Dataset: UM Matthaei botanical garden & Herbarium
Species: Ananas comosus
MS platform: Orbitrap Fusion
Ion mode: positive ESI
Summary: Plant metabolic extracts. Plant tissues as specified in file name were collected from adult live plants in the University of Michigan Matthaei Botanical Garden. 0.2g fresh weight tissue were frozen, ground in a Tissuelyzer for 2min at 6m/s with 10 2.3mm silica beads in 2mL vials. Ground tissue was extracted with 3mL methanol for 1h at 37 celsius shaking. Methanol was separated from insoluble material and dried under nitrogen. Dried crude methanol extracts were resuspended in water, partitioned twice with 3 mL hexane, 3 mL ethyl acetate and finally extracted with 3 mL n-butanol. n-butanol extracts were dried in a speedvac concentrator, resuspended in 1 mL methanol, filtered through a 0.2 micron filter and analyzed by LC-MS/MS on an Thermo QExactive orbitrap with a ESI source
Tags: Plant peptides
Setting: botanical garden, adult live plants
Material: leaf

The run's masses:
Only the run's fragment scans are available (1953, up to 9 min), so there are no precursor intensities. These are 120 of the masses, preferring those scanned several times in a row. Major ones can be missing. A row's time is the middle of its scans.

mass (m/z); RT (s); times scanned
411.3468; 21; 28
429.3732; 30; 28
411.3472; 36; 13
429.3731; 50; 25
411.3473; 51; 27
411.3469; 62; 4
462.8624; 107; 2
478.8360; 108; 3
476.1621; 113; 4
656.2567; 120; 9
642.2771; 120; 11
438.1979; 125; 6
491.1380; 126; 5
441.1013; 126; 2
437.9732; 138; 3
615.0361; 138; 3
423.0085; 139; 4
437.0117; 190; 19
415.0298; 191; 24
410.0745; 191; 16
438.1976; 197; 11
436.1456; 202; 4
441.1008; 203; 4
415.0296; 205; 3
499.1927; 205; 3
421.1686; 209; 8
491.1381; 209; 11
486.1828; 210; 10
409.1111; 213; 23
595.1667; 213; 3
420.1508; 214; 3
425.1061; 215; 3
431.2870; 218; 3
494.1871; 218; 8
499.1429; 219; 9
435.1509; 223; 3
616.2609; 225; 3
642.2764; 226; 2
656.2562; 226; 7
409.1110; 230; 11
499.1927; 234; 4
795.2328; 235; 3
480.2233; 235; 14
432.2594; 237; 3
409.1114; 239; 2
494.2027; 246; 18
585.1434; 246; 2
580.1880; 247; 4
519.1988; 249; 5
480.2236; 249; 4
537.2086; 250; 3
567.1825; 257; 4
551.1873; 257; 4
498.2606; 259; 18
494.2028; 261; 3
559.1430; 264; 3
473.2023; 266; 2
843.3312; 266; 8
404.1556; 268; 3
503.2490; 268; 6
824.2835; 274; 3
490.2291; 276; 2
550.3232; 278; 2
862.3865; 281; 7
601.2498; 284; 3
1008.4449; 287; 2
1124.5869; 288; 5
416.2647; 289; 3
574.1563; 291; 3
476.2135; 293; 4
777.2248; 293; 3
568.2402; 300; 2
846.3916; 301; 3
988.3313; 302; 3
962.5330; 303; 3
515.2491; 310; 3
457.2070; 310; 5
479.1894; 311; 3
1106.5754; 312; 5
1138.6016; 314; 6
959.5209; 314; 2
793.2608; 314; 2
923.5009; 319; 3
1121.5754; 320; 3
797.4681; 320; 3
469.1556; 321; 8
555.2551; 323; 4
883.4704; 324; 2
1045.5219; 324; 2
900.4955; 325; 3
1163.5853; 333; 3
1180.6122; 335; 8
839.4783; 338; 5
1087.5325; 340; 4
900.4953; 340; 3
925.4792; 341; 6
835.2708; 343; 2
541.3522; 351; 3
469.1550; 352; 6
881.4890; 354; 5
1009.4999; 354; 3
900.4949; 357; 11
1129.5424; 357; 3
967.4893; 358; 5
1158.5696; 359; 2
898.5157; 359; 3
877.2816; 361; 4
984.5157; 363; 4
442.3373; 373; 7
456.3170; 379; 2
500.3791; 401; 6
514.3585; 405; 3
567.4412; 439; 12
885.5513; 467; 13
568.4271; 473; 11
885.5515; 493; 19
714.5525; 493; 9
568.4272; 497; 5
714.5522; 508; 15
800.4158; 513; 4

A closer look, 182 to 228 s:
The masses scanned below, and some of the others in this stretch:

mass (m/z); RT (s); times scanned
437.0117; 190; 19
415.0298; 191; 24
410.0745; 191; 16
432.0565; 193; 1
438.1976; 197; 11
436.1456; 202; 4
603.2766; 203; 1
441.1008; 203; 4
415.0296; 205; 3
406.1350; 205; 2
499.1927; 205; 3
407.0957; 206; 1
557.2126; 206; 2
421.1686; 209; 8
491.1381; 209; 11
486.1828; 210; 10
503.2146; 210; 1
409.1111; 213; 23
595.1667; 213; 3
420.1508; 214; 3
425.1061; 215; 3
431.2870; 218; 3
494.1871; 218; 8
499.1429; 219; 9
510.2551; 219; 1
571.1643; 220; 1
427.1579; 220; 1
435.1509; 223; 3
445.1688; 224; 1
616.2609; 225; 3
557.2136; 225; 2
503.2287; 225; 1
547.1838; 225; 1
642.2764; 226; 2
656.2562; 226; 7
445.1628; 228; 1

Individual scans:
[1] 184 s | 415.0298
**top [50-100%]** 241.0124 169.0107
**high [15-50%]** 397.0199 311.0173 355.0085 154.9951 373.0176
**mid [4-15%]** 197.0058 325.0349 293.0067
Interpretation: Losses from the precursor: H2O to 397.0199, C2H4O2 to 355.0085.

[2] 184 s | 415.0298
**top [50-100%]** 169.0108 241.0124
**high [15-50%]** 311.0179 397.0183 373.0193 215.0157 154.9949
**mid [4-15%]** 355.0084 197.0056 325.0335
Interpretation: Ranked ion formulas (unconfirmed): C16H11F3N2O6P+, score 0.21; C17H13ClN2NaO7+, score 0.17. Losses from the precursor: H2O to 397.0183, C2H2O to 373.0193, C2H4O2 to 355.0084.

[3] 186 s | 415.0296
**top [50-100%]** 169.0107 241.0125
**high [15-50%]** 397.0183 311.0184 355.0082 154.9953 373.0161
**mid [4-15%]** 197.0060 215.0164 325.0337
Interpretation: Ranked ion formulas (unconfirmed): C17H13ClN2NaO7+, score 0.32; C16H11F3N2O6P+, score 0.21. Losses from the precursor: H2O to 397.0183, C2H4O2 to 355.0082.

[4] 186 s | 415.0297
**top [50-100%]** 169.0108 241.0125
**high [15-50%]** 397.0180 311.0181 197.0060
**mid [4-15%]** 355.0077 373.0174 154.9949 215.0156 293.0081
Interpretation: Losses from the precursor: H2O to 397.0180, C2H4O2 to 355.0077.

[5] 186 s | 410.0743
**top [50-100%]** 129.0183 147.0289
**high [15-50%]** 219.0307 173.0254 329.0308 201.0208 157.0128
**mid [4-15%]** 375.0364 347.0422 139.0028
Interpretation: Ranked ion formulas (unconfirmed): C21H13N3NaO5+, score 0.35; C17H17ClN3O7+, score 0.16.

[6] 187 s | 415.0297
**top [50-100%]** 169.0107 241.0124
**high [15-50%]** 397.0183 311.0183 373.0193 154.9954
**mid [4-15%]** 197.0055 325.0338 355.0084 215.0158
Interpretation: Ranked ion formulas (unconfirmed): C17H13ClN2NaO7+, score 0.08. Losses from the precursor: H2O to 397.0183, C2H2O to 373.0193, C2H4O2 to 355.0084.

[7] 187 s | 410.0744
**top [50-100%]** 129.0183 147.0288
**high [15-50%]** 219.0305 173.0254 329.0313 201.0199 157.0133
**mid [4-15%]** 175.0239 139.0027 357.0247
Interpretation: Ranked ion formulas (unconfirmed): C17H17ClN3O7+, score 0.10.

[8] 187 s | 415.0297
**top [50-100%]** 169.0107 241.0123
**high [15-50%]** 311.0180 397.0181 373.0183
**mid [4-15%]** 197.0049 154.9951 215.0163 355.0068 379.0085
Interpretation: Losses from the precursor: H2O to 397.0181, C2H2O to 373.0183.

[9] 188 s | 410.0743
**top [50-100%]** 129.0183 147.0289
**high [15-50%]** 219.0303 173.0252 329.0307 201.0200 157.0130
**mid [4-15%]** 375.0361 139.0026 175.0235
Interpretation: Ranked ion formulas (unconfirmed): C12H23NNaO9P2+, score 0.16. Losses from the precursor: H2O + NH3 to 375.0361.

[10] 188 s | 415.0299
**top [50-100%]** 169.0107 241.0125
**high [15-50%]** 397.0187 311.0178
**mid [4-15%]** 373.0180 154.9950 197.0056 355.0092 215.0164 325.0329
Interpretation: Losses from the precursor: H2O to 397.0187, C2H4O2 to 355.0092.

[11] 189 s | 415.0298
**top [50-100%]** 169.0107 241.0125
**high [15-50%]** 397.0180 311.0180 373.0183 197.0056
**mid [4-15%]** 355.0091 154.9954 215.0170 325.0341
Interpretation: Losses from the precursor: C2H2O to 373.0183, C2H4O2 to 355.0091.

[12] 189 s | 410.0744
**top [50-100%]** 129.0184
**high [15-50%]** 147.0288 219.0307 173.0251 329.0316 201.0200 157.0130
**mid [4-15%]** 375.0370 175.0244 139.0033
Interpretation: Ranked ion formulas (unconfirmed): C12H23NNaO9P2+, score 0.10.

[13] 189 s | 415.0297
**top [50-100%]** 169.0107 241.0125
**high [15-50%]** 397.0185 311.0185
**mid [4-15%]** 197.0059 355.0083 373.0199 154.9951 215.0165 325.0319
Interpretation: Losses from the precursor: H2O to 397.0185, C2H2O to 373.0199, C2H4O2 to 355.0083.

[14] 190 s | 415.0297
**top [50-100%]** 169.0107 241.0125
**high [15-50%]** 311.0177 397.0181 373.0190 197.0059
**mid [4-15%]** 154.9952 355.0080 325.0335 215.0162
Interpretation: Ranked ion formulas (unconfirmed): C17H13ClN2NaO7+, score 0.15. Losses from the precursor: H2O to 397.0181, C2H2O to 373.0190, C2H4O2 to 355.0080.

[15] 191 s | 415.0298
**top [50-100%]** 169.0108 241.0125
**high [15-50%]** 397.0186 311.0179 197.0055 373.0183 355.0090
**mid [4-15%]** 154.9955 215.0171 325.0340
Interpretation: Losses from the precursor: H2O to 397.0186, C2H2O to 373.0183, C2H4O2 to 355.0090.

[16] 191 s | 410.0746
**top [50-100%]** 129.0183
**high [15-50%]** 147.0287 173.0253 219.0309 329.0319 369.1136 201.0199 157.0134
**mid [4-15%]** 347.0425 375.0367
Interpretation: Ranked ion formulas (unconfirmed): C17H17ClN3O7+, score 0.28.

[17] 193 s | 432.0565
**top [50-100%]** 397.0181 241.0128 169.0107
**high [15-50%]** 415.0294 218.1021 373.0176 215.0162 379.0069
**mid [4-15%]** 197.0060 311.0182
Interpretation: Losses from the precursor: NH3 to 415.0294.

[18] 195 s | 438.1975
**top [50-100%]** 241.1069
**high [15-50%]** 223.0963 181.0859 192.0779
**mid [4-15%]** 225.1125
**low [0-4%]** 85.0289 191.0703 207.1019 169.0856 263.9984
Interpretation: C18H32NO11+; most likely C18H28O11 as [M+NH4]+. No structure assigned. Confidence 0.98.
Chance of each structure for C18H28O11 [M+NH4]+:
COc1cc(C(O)C(CO)OC2OC(CO)C(O)C(O)C2O)cc(OC)c1OC, p=0.11
COc1cc(C(O)C(O)COC2OC(CO)C(O)C(O)C2O)cc(OC)c1OC (in silico), p=0.04
none of these, p=0.85

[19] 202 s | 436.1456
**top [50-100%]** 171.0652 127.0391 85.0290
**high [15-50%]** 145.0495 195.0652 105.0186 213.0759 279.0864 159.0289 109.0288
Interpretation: Peaks explained: 171.0652 C8H11O4+, 145.0495 C6H9O4+, 85.0290 C4H5O2+. C17H26NO12+; most likely C17H22O12 as [M+NH4]+. No structure assigned. Confidence 0.99.
Chance of each structure for C17H22O12 [M+NH4]+:
COc1cc(OC2OC(COC(=O)CC(=O)O)C(O)C(O)C2O)cc(OC)c1O (in silico), p=0.20
none of these, p=0.80

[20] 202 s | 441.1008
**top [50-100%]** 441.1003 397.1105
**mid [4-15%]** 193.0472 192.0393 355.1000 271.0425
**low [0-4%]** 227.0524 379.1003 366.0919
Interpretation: Elutes with scan 19, and the two masses fit one molecule, C17H22O12, as [M+NH4]+ there and [M+Na]+ here. So this ion is probably C17H22NaO12+.
Chance of each structure for C17H22O12 [M+Na]+:
COc1cc(O)cc(OC)c1OC1OC(COC(=O)CC(=O)O)C(O)C(O)C1O (in silico), p=0.13
COc1cc(OC2OC(COC(=O)CC(=O)O)C(O)C(O)C2O)cc(OC)c1O (in silico), p=0.11
none of these, p=0.76

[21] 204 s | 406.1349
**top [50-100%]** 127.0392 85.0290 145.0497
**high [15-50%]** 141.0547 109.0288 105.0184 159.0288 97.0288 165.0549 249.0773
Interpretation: C16H24NO11+; most likely C16H20O11 as [M+NH4]+. No structure assigned. Confidence 0.99.
Chance of each structure for C16H20O11 [M+NH4]+:
COc1cc(OC2OC(COC(=O)CC(=O)O)C(O)C(O)C2O)ccc1O (in silico), p=0.13
none of these, p=0.87

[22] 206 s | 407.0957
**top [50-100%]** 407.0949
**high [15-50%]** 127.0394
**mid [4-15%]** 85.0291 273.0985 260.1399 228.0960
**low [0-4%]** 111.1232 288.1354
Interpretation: Ranked ion formulas (unconfirmed): C17H20NaO10+, score 0.10. Small ions: 85.0291 C4H5O2+.

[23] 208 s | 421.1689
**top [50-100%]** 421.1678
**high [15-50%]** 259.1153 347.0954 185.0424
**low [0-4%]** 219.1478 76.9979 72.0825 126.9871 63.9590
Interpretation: Fragments: 347.0954 C12H20NaO10+, 259.1153 C10H20NaO6+, 185.0424 C6H10NaO5+. C16H30NaO11+; most likely C16H30O11 as [M+Na]+. No structure assigned. Confidence 0.97.

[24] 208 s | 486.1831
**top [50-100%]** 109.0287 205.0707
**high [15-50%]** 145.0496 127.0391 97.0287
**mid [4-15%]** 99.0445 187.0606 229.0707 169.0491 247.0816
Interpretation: C18H32NO14+; most likely C18H28O14 as [M+NH4]+. No structure assigned. Confidence 0.99.
Chance of each structure for C18H28O14 [M+NH4]+:
CC(=O)OCC1OC(OC2(COC(C)=O)OC(CO)C(O)C2O)C(O)C(OC(C)=O)C1O, p=0.06
CC(=O)OCC1OC(CO)(OC2OC(CO)C(O)C(OC(C)=O)C2O)C(O)C1OC(C)=O, p=0.05
CC(=O)OCC1OC(OC2(CO)OC(COC(C)=O)C(OC(C)=O)C2O)C(O)C(O)C1O, p=0.04
none of these, p=0.85

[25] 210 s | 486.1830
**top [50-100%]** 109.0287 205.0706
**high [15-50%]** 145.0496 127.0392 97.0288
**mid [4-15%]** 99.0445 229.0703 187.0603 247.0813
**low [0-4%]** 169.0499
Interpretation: Fragment formulas: 229.0703 C10H13O6+, 205.0706 C8H13O6+, 145.0496 C6H9O4+, 109.0287 C6H5O2+, 99.0445 C5H7O2+, 97.0288 C5H5O2+. C18H32NO14+; most likely C18H28O14 as [M+NH4]+. No structure assigned. Confidence 0.99.
Chance of each structure for C18H28O14 [M+NH4]+:
CC(=O)OCC1OC(OC2(COC(C)=O)OC(CO)C(O)C2O)C(O)C(OC(C)=O)C1O, p=0.06
CC(=O)OCC1OC(CO)(OC2OC(CO)C(O)C(OC(C)=O)C2O)C(O)C1OC(C)=O, p=0.05
CC(=O)OCC1OC(OC2(CO)OC(COC(C)=O)C(OC(C)=O)C2O)C(O)C(O)C1O, p=0.04
none of these, p=0.85

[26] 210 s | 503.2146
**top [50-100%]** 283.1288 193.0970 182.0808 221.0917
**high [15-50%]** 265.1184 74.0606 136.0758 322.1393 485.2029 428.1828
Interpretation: C24H31N4O8+; most likely C24H30N4O8 as [M+H]+. No structure assigned. Confidence 0.98. Class: Polypeptides.
Chance of each structure for C24H30N4O8 [M+H]+:
CC(O)C(NC(=O)C(Cc1ccc(O)cc1)NC(=O)CN)C(=O)NC(Cc1ccc(O)cc1)C(=O)O (in silico), p=0.22
none of these, p=0.78

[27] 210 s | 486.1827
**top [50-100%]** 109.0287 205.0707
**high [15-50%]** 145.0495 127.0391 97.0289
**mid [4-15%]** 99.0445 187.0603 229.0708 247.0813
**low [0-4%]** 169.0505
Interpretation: C18H32NO14+; most likely C18H28O14 as [M+NH4]+. No structure assigned. Confidence 0.99.
Chance of each structure for C18H28O14 [M+NH4]+:
CC(=O)OCC1OC(OC2(COC(C)=O)OC(CO)C(O)C2O)C(O)C(OC(C)=O)C1O, p=0.06
CC(=O)OCC1OC(CO)(OC2OC(CO)C(O)C(OC(C)=O)C2O)C(O)C1OC(C)=O, p=0.05
CC(=O)OCC1OC(OC2(CO)OC(COC(C)=O)C(OC(C)=O)C2O)C(O)C(O)C1O, p=0.04
none of these, p=0.85

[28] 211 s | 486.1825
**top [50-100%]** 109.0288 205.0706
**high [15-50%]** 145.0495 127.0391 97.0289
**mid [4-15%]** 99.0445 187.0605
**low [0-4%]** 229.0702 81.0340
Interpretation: C18H32NO14+; most likely C18H28O14 as [M+NH4]+. No structure assigned. Confidence 0.99.
Chance of each structure for C18H28O14 [M+NH4]+:
CC(=O)OCC1OC(OC2(COC(C)=O)OC(CO)C(O)C2O)C(O)C(OC(C)=O)C1O, p=0.06
CC(=O)OCC1OC(CO)(OC2OC(CO)C(O)C(OC(C)=O)C2O)C(O)C1OC(C)=O, p=0.05
CC(=O)OCC1OC(OC2(CO)OC(COC(C)=O)C(OC(C)=O)C2O)C(O)C(O)C1O, p=0.04
none of these, p=0.85

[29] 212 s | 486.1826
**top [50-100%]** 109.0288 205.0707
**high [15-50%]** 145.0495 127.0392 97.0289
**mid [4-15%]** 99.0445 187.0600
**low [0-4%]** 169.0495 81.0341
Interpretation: Fragment formulas: 205.0707 C8H13O6+, 109.0288 C6H5O2+. C18H32NO14+; most likely C18H28O14 as [M+NH4]+. No structure assigned. Confidence 0.99.
Chance of each structure for C18H28O14 [M+NH4]+:
CC(=O)OCC1OC(OC2(COC(C)=O)OC(CO)C(O)C2O)C(O)C(OC(C)=O)C1O, p=0.06
CC(=O)OCC1OC(CO)(OC2OC(CO)C(O)C(OC(C)=O)C2O)C(O)C1OC(C)=O, p=0.05
CC(=O)OCC1OC(OC2(CO)OC(COC(C)=O)C(OC(C)=O)C2O)C(O)C(O)C1O, p=0.04
none of these, p=0.85

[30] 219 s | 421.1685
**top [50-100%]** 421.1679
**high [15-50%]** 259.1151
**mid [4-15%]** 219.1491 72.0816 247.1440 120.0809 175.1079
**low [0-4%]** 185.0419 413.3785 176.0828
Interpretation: Losses from the precursor: C6H10O5 to 259.1151. Small ions: 120.0809 C8H10N+, 72.0816 C4H10N+. Often a marker: 120.0809 (phenylalanine immonium); isomers are possible.

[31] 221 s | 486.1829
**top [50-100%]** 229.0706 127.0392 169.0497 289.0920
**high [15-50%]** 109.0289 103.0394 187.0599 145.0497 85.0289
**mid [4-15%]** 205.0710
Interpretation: Assigned product ions: 289.0920 C12H17O8+, 229.0706 C10H13O6+, 169.0497 C8H9O4+, 109.0289 C6H5O2+. C18H32NO14+; most likely C18H28O14 as [M+NH4]+. No structure assigned. Confidence 0.97.

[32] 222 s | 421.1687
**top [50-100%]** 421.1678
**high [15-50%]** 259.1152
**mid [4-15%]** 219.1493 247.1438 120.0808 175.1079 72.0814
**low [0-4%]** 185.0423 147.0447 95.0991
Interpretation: Losses from the precursor: C6H10O5 to 259.1152. Small ions: 120.0808 C8H10N+, 72.0814 C4H10N+. Often a marker: 120.0808 (phenylalanine immonium); isomers are possible.

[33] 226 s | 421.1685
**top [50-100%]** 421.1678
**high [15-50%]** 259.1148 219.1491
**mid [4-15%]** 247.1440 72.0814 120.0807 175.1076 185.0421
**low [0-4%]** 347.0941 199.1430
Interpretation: Losses from the precursor: C6H10O5 to 259.1148. Small ions: 120.0807 C8H10N+, 72.0814 C4H10N+. Often a marker: 120.0807 (phenylalanine immonium); isomers are possible.

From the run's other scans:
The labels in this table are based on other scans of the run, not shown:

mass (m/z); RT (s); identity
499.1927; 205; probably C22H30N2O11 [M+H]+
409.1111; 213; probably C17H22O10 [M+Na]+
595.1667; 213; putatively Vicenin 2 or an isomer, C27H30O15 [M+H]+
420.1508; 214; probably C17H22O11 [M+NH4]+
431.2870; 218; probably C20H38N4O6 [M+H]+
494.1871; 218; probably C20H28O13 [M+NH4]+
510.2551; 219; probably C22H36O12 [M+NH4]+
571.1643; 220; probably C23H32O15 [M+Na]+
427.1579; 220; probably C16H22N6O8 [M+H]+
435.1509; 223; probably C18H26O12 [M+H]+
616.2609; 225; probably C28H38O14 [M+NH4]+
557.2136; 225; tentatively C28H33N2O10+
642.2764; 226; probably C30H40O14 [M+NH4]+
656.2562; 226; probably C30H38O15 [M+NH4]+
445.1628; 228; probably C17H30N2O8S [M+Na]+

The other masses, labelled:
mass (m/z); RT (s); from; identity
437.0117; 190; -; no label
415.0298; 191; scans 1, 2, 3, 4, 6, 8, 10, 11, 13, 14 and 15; no label
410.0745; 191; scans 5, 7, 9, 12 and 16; no label
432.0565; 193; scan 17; no label
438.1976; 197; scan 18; probably C18H28O11 [M+NH4]+
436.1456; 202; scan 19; probably C17H22O12 [M+NH4]+
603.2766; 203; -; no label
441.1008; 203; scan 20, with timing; probably [M+Na]+ of the molecule that gives 436.1456 (C17H22O12)
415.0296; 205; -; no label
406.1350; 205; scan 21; probably C16H20O11 [M+NH4]+
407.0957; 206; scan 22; no label
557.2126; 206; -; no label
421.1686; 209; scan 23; probably C16H30O11 [M+Na]+
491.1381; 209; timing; probably [M+Na]+ of the molecule that gives 486.1828 (C18H28O14)
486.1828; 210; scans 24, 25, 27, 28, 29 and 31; probably C18H28O14 [M+NH4]+
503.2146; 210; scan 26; probably C24H30N4O8 [M+H]+
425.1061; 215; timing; probably [M+Na]+ of the molecule that gives 420.1508 (C17H22O11)
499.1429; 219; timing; probably [M+Na]+ of the molecule that gives 494.1871 (C20H28O13)
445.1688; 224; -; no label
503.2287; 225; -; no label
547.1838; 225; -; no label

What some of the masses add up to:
- At 202 s, 2 masses probably come from one molecule, C17H22O12: 436.1456 [M+NH4]+ and 441.1008 [M+Na]+.
- At 210 s, 2 masses probably come from one molecule, C18H28O14: 486.1828 [M+NH4]+ and 491.1381 [M+Na]+.
- At 214 s, 2 masses probably come from one molecule, C17H22O11: 420.1508 [M+NH4]+ and 425.1061 [M+Na]+.
- At 218 s, 2 masses probably come from one molecule, C20H28O13: 494.1871 [M+NH4]+ and 499.1429 [M+Na]+.